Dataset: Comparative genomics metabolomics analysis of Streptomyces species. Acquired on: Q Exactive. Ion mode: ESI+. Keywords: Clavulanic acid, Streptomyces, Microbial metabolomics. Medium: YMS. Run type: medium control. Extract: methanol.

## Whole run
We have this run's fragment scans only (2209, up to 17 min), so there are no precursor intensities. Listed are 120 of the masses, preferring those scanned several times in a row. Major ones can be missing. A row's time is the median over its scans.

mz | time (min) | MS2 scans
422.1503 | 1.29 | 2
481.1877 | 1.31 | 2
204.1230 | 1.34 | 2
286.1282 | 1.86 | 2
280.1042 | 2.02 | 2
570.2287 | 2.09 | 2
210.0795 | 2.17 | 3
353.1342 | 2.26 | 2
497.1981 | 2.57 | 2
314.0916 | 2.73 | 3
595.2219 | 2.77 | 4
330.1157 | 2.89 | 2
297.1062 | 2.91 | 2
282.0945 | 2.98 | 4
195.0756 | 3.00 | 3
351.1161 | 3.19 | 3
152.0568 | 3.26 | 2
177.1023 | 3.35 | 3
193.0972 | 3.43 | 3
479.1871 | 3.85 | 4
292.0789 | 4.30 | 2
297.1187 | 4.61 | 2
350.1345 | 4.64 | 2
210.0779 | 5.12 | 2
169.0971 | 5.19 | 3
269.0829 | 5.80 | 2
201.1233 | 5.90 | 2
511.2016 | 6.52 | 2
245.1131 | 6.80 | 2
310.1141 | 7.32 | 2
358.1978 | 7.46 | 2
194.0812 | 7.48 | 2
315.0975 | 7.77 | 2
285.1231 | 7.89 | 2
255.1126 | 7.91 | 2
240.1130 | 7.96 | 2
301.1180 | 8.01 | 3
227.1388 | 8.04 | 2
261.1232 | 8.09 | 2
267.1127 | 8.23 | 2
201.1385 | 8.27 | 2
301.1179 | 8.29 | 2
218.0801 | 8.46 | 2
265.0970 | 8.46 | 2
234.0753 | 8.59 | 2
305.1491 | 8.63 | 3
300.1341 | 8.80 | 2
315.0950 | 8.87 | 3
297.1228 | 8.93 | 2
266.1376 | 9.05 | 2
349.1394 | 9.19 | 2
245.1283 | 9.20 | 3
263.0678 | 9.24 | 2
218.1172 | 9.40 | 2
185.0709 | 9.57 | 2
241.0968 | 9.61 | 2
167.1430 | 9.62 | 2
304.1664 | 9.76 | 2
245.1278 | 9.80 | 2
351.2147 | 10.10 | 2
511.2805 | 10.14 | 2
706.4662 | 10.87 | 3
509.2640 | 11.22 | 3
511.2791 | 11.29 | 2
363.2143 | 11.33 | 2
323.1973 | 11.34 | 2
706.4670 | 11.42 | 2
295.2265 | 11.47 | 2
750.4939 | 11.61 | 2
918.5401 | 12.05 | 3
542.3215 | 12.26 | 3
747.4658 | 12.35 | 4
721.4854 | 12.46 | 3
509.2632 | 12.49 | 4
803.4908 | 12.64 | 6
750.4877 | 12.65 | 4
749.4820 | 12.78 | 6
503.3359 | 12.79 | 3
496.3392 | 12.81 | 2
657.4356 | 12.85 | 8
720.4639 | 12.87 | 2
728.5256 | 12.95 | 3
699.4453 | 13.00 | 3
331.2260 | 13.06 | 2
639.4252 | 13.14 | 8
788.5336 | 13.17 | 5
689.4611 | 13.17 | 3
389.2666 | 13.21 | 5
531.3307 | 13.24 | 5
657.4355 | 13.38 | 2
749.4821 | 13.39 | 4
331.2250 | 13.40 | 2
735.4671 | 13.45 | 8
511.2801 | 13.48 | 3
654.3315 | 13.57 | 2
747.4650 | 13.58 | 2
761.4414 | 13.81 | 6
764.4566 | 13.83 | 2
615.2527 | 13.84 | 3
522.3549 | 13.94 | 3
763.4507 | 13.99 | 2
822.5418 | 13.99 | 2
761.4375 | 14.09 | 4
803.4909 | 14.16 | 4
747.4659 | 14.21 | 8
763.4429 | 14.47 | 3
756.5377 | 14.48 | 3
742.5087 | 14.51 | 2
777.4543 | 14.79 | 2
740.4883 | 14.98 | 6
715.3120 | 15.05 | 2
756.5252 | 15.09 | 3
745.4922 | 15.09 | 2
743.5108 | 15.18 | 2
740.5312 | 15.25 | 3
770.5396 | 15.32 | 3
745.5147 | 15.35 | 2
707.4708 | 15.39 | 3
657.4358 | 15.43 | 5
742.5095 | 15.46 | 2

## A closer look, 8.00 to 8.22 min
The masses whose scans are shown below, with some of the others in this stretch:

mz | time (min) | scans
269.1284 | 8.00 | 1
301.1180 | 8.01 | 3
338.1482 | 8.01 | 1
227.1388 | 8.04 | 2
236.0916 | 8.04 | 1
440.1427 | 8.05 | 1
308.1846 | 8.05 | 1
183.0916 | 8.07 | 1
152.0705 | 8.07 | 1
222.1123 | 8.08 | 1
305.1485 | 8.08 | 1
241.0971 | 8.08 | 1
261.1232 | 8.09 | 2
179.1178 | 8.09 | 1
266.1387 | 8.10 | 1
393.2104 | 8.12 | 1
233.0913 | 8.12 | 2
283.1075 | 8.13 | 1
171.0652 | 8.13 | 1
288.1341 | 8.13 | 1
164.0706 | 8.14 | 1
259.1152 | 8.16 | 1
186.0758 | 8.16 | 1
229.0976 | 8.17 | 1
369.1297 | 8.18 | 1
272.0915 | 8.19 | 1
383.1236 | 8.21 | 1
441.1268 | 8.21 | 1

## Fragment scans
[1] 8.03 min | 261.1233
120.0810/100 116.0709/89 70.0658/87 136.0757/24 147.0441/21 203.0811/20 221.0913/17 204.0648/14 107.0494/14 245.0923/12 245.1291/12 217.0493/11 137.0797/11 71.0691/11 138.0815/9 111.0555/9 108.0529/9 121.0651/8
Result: Tentatively cyclo(tyrosyl-prolyl), O=C1NC(Cc2ccc(O)cc2)C(=O)N2CCCC12 or a related isomer (C14H16N2O3, [M+H]+). Estimated probability 0.68. Likely class: Carboxylic acids and derivatives.
Assigned peaks:
m/z 245.0923 C13H13N2O3+ (CH4 lost)
m/z 204.0648 C11H10NO3+ (C3H7N lost)
m/z 203.0811 C11H11N2O2+ (C3H6O lost)
m/z 147.0441 C9H7O2+
m/z 136.0757 C8H10NO+
m/z 121.0651 C8H9O+
m/z 120.0810 C8H10N+
m/z 116.0709 C5H10NO2+
m/z 111.0555 C5H7N2O+
m/z 107.0494 C7H7O+
m/z 70.0658 C4H8N+

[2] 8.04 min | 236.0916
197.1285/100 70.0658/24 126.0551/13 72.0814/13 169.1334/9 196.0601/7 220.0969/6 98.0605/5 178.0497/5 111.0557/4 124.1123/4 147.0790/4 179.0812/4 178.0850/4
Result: Ion formula probably C12H14NO4+. Much of the strong signal is not assigned to this ion.

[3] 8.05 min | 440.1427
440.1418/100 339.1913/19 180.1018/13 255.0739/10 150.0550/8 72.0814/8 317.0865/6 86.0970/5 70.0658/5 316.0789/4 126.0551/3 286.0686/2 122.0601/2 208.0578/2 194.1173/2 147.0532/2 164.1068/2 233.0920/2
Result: Tentative formulas, best first: C17H27KN3O8+, score 0.13. Small ions: 164.1068 C10H14NO+, 126.0551 C6H8NO2+, 122.0601 C7H8NO+, 86.0970 C5H12N+. Often a marker: 86.0970 (leucine or isoleucine immonium); isomers are possible.

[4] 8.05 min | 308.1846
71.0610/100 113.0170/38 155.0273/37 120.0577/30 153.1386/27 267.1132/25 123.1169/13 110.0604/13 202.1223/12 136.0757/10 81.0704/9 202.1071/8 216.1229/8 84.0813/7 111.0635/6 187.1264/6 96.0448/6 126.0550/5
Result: Small ions: 153.1386 C9H17N2+, 136.0757 C8H10NO+, 126.0550 C6H8NO2+, 123.1169 C9H15+, 110.0604 C6H8NO+, 96.0448 C5H6NO+, 84.0813 C5H10N+, 81.0704 C6H9+.

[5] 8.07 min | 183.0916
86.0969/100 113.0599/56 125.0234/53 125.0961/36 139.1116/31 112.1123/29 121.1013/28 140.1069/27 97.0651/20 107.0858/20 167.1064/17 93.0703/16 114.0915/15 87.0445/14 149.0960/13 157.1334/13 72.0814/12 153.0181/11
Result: Ion formula probably C12H11N2+. The call may need more than this one scan. Much of the strong signal is not assigned to this ion.

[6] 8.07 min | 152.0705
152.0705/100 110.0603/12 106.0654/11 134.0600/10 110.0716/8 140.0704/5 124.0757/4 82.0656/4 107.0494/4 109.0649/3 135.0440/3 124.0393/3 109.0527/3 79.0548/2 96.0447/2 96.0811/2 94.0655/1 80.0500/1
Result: Composition C8H10NO2+; not identified further. Estimated probability 0.99.
Assigned peaks:
m/z 152.0705 precursor
m/z 135.0440 C8H7O2+ (NH3 lost)
m/z 134.0600 C8H8NO+ (H2O lost)
m/z 124.0757 C7H10NO+ (CO lost)
m/z 124.0393 C6H6NO2+ (C2H4 lost)
m/z 110.0603 C6H8NO+ (C2H2O lost)
m/z 109.0649 C7H9O+ (HNCO lost)
m/z 109.0527 C6H7NO+•
m/z 107.0494 C7H7O+ (CH3NO lost)
m/z 106.0654 C7H8N+ (CH2O2 lost)
m/z 96.0811 C6H10N+ (C2O2 lost)
m/z 96.0447 C5H6NO+ (C3H4O lost)
m/z 94.0655 C6H8N+ (C2H2O2 lost)
m/z 82.0656 C5H8N+ (C3H2O2 lost)
m/z 80.0500 C5H6N+ (C3H4O2 lost)
m/z 79.0548 C6H7+ (C2H3NO2 lost)

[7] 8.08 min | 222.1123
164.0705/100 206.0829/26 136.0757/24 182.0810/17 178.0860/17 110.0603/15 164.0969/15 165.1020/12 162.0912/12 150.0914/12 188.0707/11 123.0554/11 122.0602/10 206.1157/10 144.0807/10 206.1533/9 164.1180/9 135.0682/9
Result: C12H16NO3+; most likely C12H15NO3 as [M+H]+. No structure assigned. Estimated probability 0.84.
Assigned peaks:
m/z 188.0707 C11H10NO2+
m/z 182.0810 C9H12NO3+ (C3H4 lost)
m/z 178.0860 C10H12NO2+ (C2H4O lost)
m/z 164.0705 C9H10NO2+ (C3H6O lost)
m/z 162.0912 C10H12NO+ (C2H4O2 lost)
m/z 150.0914 C9H12NO+ (C3H4O2 lost)
m/z 144.0807 C10H10N+ (C2H6O3 lost)
m/z 136.0757 C8H10NO+ (C4H6O2 lost)
m/z 122.0602 C7H8NO+
m/z 110.0603 C6H8NO+

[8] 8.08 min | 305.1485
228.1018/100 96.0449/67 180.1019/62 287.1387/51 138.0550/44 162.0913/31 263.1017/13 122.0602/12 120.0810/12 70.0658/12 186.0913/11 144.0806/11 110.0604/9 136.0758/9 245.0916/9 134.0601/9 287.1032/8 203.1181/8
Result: Tentative formulas, best first: C16H21N2O4+, score 0.72. Top candidate: [M+H]+ of C16H20N2O4. If C16H21N2O4+: fragments: 287.1387 C16H19N2O3+, 245.0916 C13H13N2O3+, 228.1018 C14H14NO2+, 203.1181 C12H15N2O+, 186.0913 C12H12NO+, 180.1019 C10H14NO2+, 162.0913 C10H12NO+, 144.0806 C10H10N+, 138.0550 C7H8NO2+, 136.0758 C8H10NO+, 134.0601 C8H8NO+, 122.0602 C7H8NO+, 120.0810 C8H10N+, 110.0604 C6H8NO+, 96.0449 C5H6NO+, 70.0658 C4H8N+. Losses from the precursor: H2O to 287.1387, C3H6 to 263.1017.

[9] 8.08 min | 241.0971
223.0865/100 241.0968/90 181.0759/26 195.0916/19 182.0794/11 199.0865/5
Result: [M+H]+ of C14H12N2O2; best candidate, uncertain: O=C(O)CCc1nccc2c1[nH]c1ccccc12. Estimated probability 0.52.
Candidates for C14H12N2O2 [M+H]+, with the chance of each:
O=C(O)CCc1nccc2c1[nH]c1ccccc12: 0.52
3-(1H-perimidin-2-yl)propanoic acid, O=C(O)CCC1=Nc2cccc3cccc(c23)N1: 0.08
none of these: 0.40
Assigned peaks:
m/z 241.0968 precursor
m/z 223.0865 C14H11N2O+ (H2O lost)
m/z 199.0865 C12H11N2O+ (C2H2O lost)
m/z 195.0916 C13H11N2+ (CH2O2 lost)
m/z 181.0759 C12H9N2+ (C2H4O2 lost)

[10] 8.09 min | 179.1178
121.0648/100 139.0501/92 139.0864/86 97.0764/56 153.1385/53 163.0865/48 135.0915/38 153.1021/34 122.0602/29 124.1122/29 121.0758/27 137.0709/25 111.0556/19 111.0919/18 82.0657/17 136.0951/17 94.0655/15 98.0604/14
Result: Ion formula probably C10H15N2O+. Estimated probability 0.63.
Assigned peaks:
m/z 163.0865 C9H11N2O+ (CH4 lost)
m/z 153.1021 C8H13N2O+ (C2H2 lost)
m/z 139.0864 C7H11N2O+ (C3H4 lost)
m/z 137.0709 C7H9N2O+ (C3H6 lost)
m/z 135.0915 C8H11N2+ (C2H4O lost)
m/z 124.1122 C8H14N+ (C2HNO lost)
m/z 122.0602 C7H8NO+ (C3H7N lost)
m/z 121.0758 C7H9N2+ (C3H6O lost)
m/z 121.0648 C8H9O+ (C2H6N2 lost)
m/z 111.0919 C6H11N2+ (C4H4O lost)
m/z 111.0556 C5H7N2O+ (C5H8 lost)
m/z 98.0604 C5H8NO+ (C5H7N lost)
m/z 97.0764 C5H9N2+ (C5H6O lost)
m/z 94.0655 C6H8N+ (C4H7NO lost)
m/z 82.0657 C5H8N+ (C5H7NO lost)

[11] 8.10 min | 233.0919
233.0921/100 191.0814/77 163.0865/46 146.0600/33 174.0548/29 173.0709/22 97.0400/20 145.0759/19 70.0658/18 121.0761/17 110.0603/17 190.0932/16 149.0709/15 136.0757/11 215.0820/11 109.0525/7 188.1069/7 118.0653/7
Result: C12H13N2O3+; most likely C12H12N2O3 as [M+H]+. No structure assigned. Estimated probability 0.84.
Assigned peaks:
m/z 233.0921 precursor
m/z 215.0820 C12H11N2O2+ (H2O lost)
m/z 191.0814 C10H11N2O2+ (C2H2O lost)
m/z 174.0548 C10H8NO2+ (C2H5NO lost)
m/z 173.0709 C10H9N2O+ (C2H4O2 lost)
m/z 163.0865 C9H11N2O+ (C3H2O2 lost)
m/z 149.0709 C8H9N2O+ (C4H4O2 lost)
m/z 146.0600 C9H8NO+ (C3H5NO2 lost)
m/z 145.0759 C9H9N2+ (C3H4O3 lost)
m/z 136.0757 C8H10NO+ (C4H3NO2 lost)
m/z 121.0761 C7H9N2+
m/z 118.0653 C8H8N+
m/z 110.0603 C6H8NO+
m/z 97.0400 C4H5N2O+
m/z 70.0658 C4H8N+

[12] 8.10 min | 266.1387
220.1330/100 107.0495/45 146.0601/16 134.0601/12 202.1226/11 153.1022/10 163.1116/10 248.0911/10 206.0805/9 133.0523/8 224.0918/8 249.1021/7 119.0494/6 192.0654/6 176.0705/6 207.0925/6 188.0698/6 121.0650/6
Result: Composition C14H20NO4+; not identified further. Estimated probability 1.00. Likely class: Organooxygen compounds.
Assigned peaks:
m/z 224.0918 C11H14NO4+ (C3H6 lost)
m/z 220.1330 C13H18NO2+ (CH2O2 lost)
m/z 206.0805 C11H12NO3+ (C3H8O lost)
m/z 202.1226 C13H16NO+ (CH2O2 + H2O lost)
m/z 192.0654 C10H10NO3+ (C4H10O lost)
m/z 176.0705 C10H10NO2+ (C4H10O2 lost)
m/z 163.1116 C11H15O+
m/z 146.0601 C9H8NO+
m/z 134.0601 C8H8NO+
m/z 121.0650 C8H9O+
m/z 119.0494 C8H7O+
m/z 107.0495 C7H7O+

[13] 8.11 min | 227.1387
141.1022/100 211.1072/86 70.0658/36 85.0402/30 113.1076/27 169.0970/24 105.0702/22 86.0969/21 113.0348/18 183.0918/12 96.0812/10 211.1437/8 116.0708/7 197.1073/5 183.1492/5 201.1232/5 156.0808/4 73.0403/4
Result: C11H19N2O3+; most likely C11H18N2O3 as [M+H]+. No structure assigned. Estimated probability 0.95. Likely class: Carboxylic acids and derivatives.
Assigned peaks:
m/z 211.1072 C10H15N2O3+ (CH4 lost)
m/z 201.1232 C9H17N2O3+ (C2H2 lost)
m/z 183.1492 C10H19N2O+ (CO2 lost)
m/z 169.0970 C8H13N2O2+ (C3H6O lost)
m/z 156.0808 C11H10N+
m/z 141.1022 C7H13N2O+ (C4H6O2 lost)
m/z 116.0708 C5H10NO2+
m/z 113.1076 C6H13N2+
m/z 113.0348 C4H5N2O2+
m/z 105.0702 C8H9+
m/z 96.0812 C6H10N+
m/z 86.0969 C5H12N+
m/z 85.0402 C3H5N2O+
m/z 73.0403 C2H5N2O+
m/z 70.0658 C4H8N+

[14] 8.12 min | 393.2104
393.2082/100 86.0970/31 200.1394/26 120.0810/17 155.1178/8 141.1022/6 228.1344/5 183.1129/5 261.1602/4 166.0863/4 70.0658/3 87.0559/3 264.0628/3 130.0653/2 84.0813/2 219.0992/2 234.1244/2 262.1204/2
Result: Small ions: 155.1178 C8H15N2O+, 141.1022 C7H13N2O+, 130.0653 C9H8N+, 120.0810 C8H10N+, 87.0559 C3H7N2O+, 86.0970 C5H12N+, 84.0813 C5H10N+. Often a marker: 120.0810 (phenylalanine immonium), 86.0970 (leucine or isoleucine immonium); isomers are possible.

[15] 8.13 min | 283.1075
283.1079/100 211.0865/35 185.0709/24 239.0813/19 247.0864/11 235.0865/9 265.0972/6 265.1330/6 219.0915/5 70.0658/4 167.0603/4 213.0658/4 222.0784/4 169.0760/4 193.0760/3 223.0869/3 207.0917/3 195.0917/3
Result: C16H15N2O3+; most likely C16H14N2O3 as [M+H]+. No structure assigned. Estimated probability 0.85.
Assigned peaks:
m/z 283.1079 precursor
m/z 265.0972 C16H13N2O2+ (H2O lost)
m/z 247.0864 C16H11N2O+ (2 H2O lost)
m/z 239.0813 C14H11N2O2+ (C2H4O lost)
m/z 235.0865 C15H11N2O+ (CH4O2 lost)
m/z 223.0869 C14H11N2O+ (C2H4O2 lost)
m/z 222.0784 C14H10N2O+•
m/z 219.0915 C15H11N2+ (CH2O2 + H2O lost)
m/z 213.0658 C12H9N2O2+ (C4H6O lost)
m/z 211.0865 C13H11N2O+ (C3H4O2 lost)
m/z 207.0917 C14H11N2+ (C2H4O3 lost)
m/z 195.0917 C13H11N2+ (C3H4O3 lost)
m/z 193.0760 C13H9N2+ (C3H6O3 lost)
m/z 185.0709 C11H9N2O+ (C5H6O2 lost)
m/z 169.0760 C11H9N2+
m/z 167.0603 C11H7N2+
m/z 70.0658 C4H8N+

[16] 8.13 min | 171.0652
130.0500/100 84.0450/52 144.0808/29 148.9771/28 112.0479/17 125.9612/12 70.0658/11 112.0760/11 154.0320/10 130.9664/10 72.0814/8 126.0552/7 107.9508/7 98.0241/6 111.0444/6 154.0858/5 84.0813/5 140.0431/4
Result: Small ions: 130.0500 C5H8NO3+, 126.0552 C6H8NO2+, 111.0444 C6H7O2+, 98.0241 C4H4NO2+.

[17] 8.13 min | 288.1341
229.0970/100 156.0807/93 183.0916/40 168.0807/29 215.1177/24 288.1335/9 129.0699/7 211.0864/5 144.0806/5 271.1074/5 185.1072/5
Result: Composition C15H18N3O3+; not identified further. Estimated probability 0.97.
Assigned peaks:
m/z 288.1335 precursor
m/z 271.1074 C15H15N2O3+ (NH3 lost)
m/z 229.0970 C13H13N2O2+ (C2H5NO lost)
m/z 215.1177 C13H15N2O+ (C2H3NO2 lost)
m/z 211.0864 C13H11N2O+ (C2H7NO2 lost)
m/z 185.1072 C12H13N2+
m/z 183.0916 C12H11N2+
m/z 168.0807 C12H10N+
m/z 156.0807 C11H10N+
m/z 144.0806 C10H10N+
m/z 129.0699 C10H9+

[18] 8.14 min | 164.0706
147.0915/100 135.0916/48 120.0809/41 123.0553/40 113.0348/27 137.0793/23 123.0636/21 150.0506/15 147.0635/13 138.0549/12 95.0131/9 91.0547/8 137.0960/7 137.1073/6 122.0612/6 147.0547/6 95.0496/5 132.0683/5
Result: Ion formula probably C9H10NO2+. Much of the strong signal is not assigned to this ion.

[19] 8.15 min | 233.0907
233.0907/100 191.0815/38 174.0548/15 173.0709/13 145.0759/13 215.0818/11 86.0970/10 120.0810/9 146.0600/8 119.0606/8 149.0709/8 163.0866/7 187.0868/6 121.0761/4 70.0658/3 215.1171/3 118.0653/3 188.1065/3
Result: Losses from the precursor: C2H2O to 191.0815, CH2O2 to 187.0868, C2H4O2 to 173.0709. Small ions: 145.0759 C9H9N2+, 121.0761 C7H9N2+, 120.0810 C8H10N+, 119.0606 C7H7N2+, 118.0653 C8H8N+, 86.0970 C5H12N+. Often a marker: 120.0810 (phenylalanine immonium), 86.0970 (leucine or isoleucine immonium); isomers are possible.

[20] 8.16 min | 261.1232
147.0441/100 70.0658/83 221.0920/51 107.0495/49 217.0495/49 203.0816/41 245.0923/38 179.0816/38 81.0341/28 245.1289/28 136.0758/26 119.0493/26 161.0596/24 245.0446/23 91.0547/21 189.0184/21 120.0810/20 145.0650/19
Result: Tentatively cyclo(tyrosyl-prolyl), O=C1NC(Cc2ccc(O)cc2)C(=O)N2CCCC12 or a related isomer (C14H16N2O3, [M+H]+). Estimated probability 0.55.
Candidates for C14H16N2O3 [M+H]+, with the chance of each:
cyclo(tyrosyl-prolyl), O=C1NC(Cc2ccc(O)cc2)C(=O)N2CCCC12: 0.34
none of these: 0.66
Assigned peaks:
m/z 245.0923 C13H13N2O3+ (CH4 lost)
m/z 221.0920 C11H13N2O3+ (C3H4 lost)
m/z 203.0816 C11H11N2O2+ (C3H6O lost)
m/z 179.0816 C9H11N2O2+ (C5H6O lost)
m/z 161.0596 C10H9O2+
m/z 147.0441 C9H7O2+
m/z 145.0650 C10H9O+
m/z 136.0758 C8H10NO+
m/z 120.0810 C8H10N+
m/z 119.0493 C8H7O+
m/z 107.0495 C7H7O+
m/z 91.0547 C7H7+
m/z 81.0341 C5H5O+
m/z 70.0658 C4H8N+

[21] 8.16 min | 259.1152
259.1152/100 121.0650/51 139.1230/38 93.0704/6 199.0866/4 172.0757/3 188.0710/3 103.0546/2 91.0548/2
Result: Small ions: 139.1230 C8H15N2+, 121.0650 C8H9O+, 93.0704 C7H9+.

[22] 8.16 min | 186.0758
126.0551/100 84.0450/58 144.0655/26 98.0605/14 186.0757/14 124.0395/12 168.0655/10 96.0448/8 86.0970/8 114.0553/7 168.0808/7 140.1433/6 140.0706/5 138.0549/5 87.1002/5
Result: Composition C8H12NO4+; not identified further. Estimated probability 1.00.
Candidates, with the chance of each:
CC(=O)NC1C2OCC(O2)C(O)C1O as [M+H-H2O]+: 0.06
N-acetylglucosamine, CC(=O)NC1C(O)OC(CO)C(O)C1O as [M+H-2H2O]+: 0.05
CC(=O)NC1=CC(O)C(CO)OC1O as [M+H-H2O]+: 0.03
none of these: 0.86
Assigned peaks:
m/z 186.0757 precursor
m/z 168.0655 C8H10NO3+ (H2O lost)
m/z 144.0655 C6H10NO3+ (C2H2O lost)
m/z 140.0706 C7H10NO2+ (CH2O2 lost)
m/z 138.0549 C7H8NO2+ (CH4O2 lost)
m/z 126.0551 C6H8NO2+ (C2H4O2 lost)
m/z 124.0395 C6H6NO2+ (C2H6O2 lost)
m/z 114.0553 C5H8NO2+ (C3H4O2 lost)
m/z 98.0605 C5H8NO+ (C3H4O3 lost)
m/z 96.0448 C5H6NO+ (C3H6O3 lost)
m/z 86.0970 C5H12N+ (C3O4 lost)
m/z 84.0450 C4H6NO+

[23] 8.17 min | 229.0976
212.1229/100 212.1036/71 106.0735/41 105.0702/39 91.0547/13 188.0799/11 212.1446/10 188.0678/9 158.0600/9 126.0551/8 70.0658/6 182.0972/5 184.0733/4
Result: Ion formula probably C13H13N2O2+. This scan alone may not settle the call. Much of the strong signal is not assigned to this ion.

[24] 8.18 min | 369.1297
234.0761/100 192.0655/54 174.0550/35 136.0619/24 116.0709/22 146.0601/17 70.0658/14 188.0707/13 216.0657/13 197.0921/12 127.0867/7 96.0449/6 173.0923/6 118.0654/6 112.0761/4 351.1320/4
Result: Small ions: 173.0923 C7H13N2O3+, 136.0619 C5H6N5+, 127.0867 C6H11N2O+, 118.0654 C8H8N+, 116.0709 C5H10NO2+, 96.0449 C5H6NO+. Often a marker: 136.0619 (protonated adenine); isomers are possible.

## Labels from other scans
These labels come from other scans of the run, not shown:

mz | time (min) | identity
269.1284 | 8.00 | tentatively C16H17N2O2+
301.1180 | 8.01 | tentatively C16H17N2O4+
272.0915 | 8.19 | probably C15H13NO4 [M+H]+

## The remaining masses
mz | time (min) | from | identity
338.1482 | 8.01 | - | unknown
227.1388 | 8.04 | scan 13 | probably C11H18N2O3 [M+H]+
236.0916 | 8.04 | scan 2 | tentatively C12H14NO4+ (the spectrum may be mixed)
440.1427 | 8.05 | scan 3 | unknown
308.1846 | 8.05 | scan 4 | unknown
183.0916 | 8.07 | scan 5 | tentatively C12H11N2+ (the spectrum may be mixed)
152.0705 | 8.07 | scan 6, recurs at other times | C8H10NO2+ (perhaps background, or a peak's tail)
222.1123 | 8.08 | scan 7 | probably C12H15NO3 [M+H]+
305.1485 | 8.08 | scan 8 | unknown
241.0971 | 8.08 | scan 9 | tentatively O=C(O)CCc1nccc2c1[nH]c1ccccc12, C14H12N2O2 [M+H]+
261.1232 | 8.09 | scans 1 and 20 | tentatively cyclo(tyrosyl-prolyl) or an isomer, C14H16N2O3 [M+H]+
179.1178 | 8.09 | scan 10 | tentatively C10H15N2O+
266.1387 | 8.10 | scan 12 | C14H20NO4+
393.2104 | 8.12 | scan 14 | unknown
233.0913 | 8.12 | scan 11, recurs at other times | probably C12H12N2O3 [M+H]+ (perhaps background, or a peak's tail)
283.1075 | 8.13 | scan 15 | probably C16H14N2O3 [M+H]+
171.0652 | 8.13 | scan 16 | unknown
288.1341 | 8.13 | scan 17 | C15H18N3O3+
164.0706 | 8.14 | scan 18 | tentatively C9H10NO2+ (the spectrum may be mixed)
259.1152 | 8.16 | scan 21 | unknown
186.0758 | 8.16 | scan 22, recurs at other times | C8H12NO4+ (perhaps background, or a peak's tail)
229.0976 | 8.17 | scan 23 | tentatively C13H13N2O2+ (the spectrum may be mixed)
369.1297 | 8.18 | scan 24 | unknown
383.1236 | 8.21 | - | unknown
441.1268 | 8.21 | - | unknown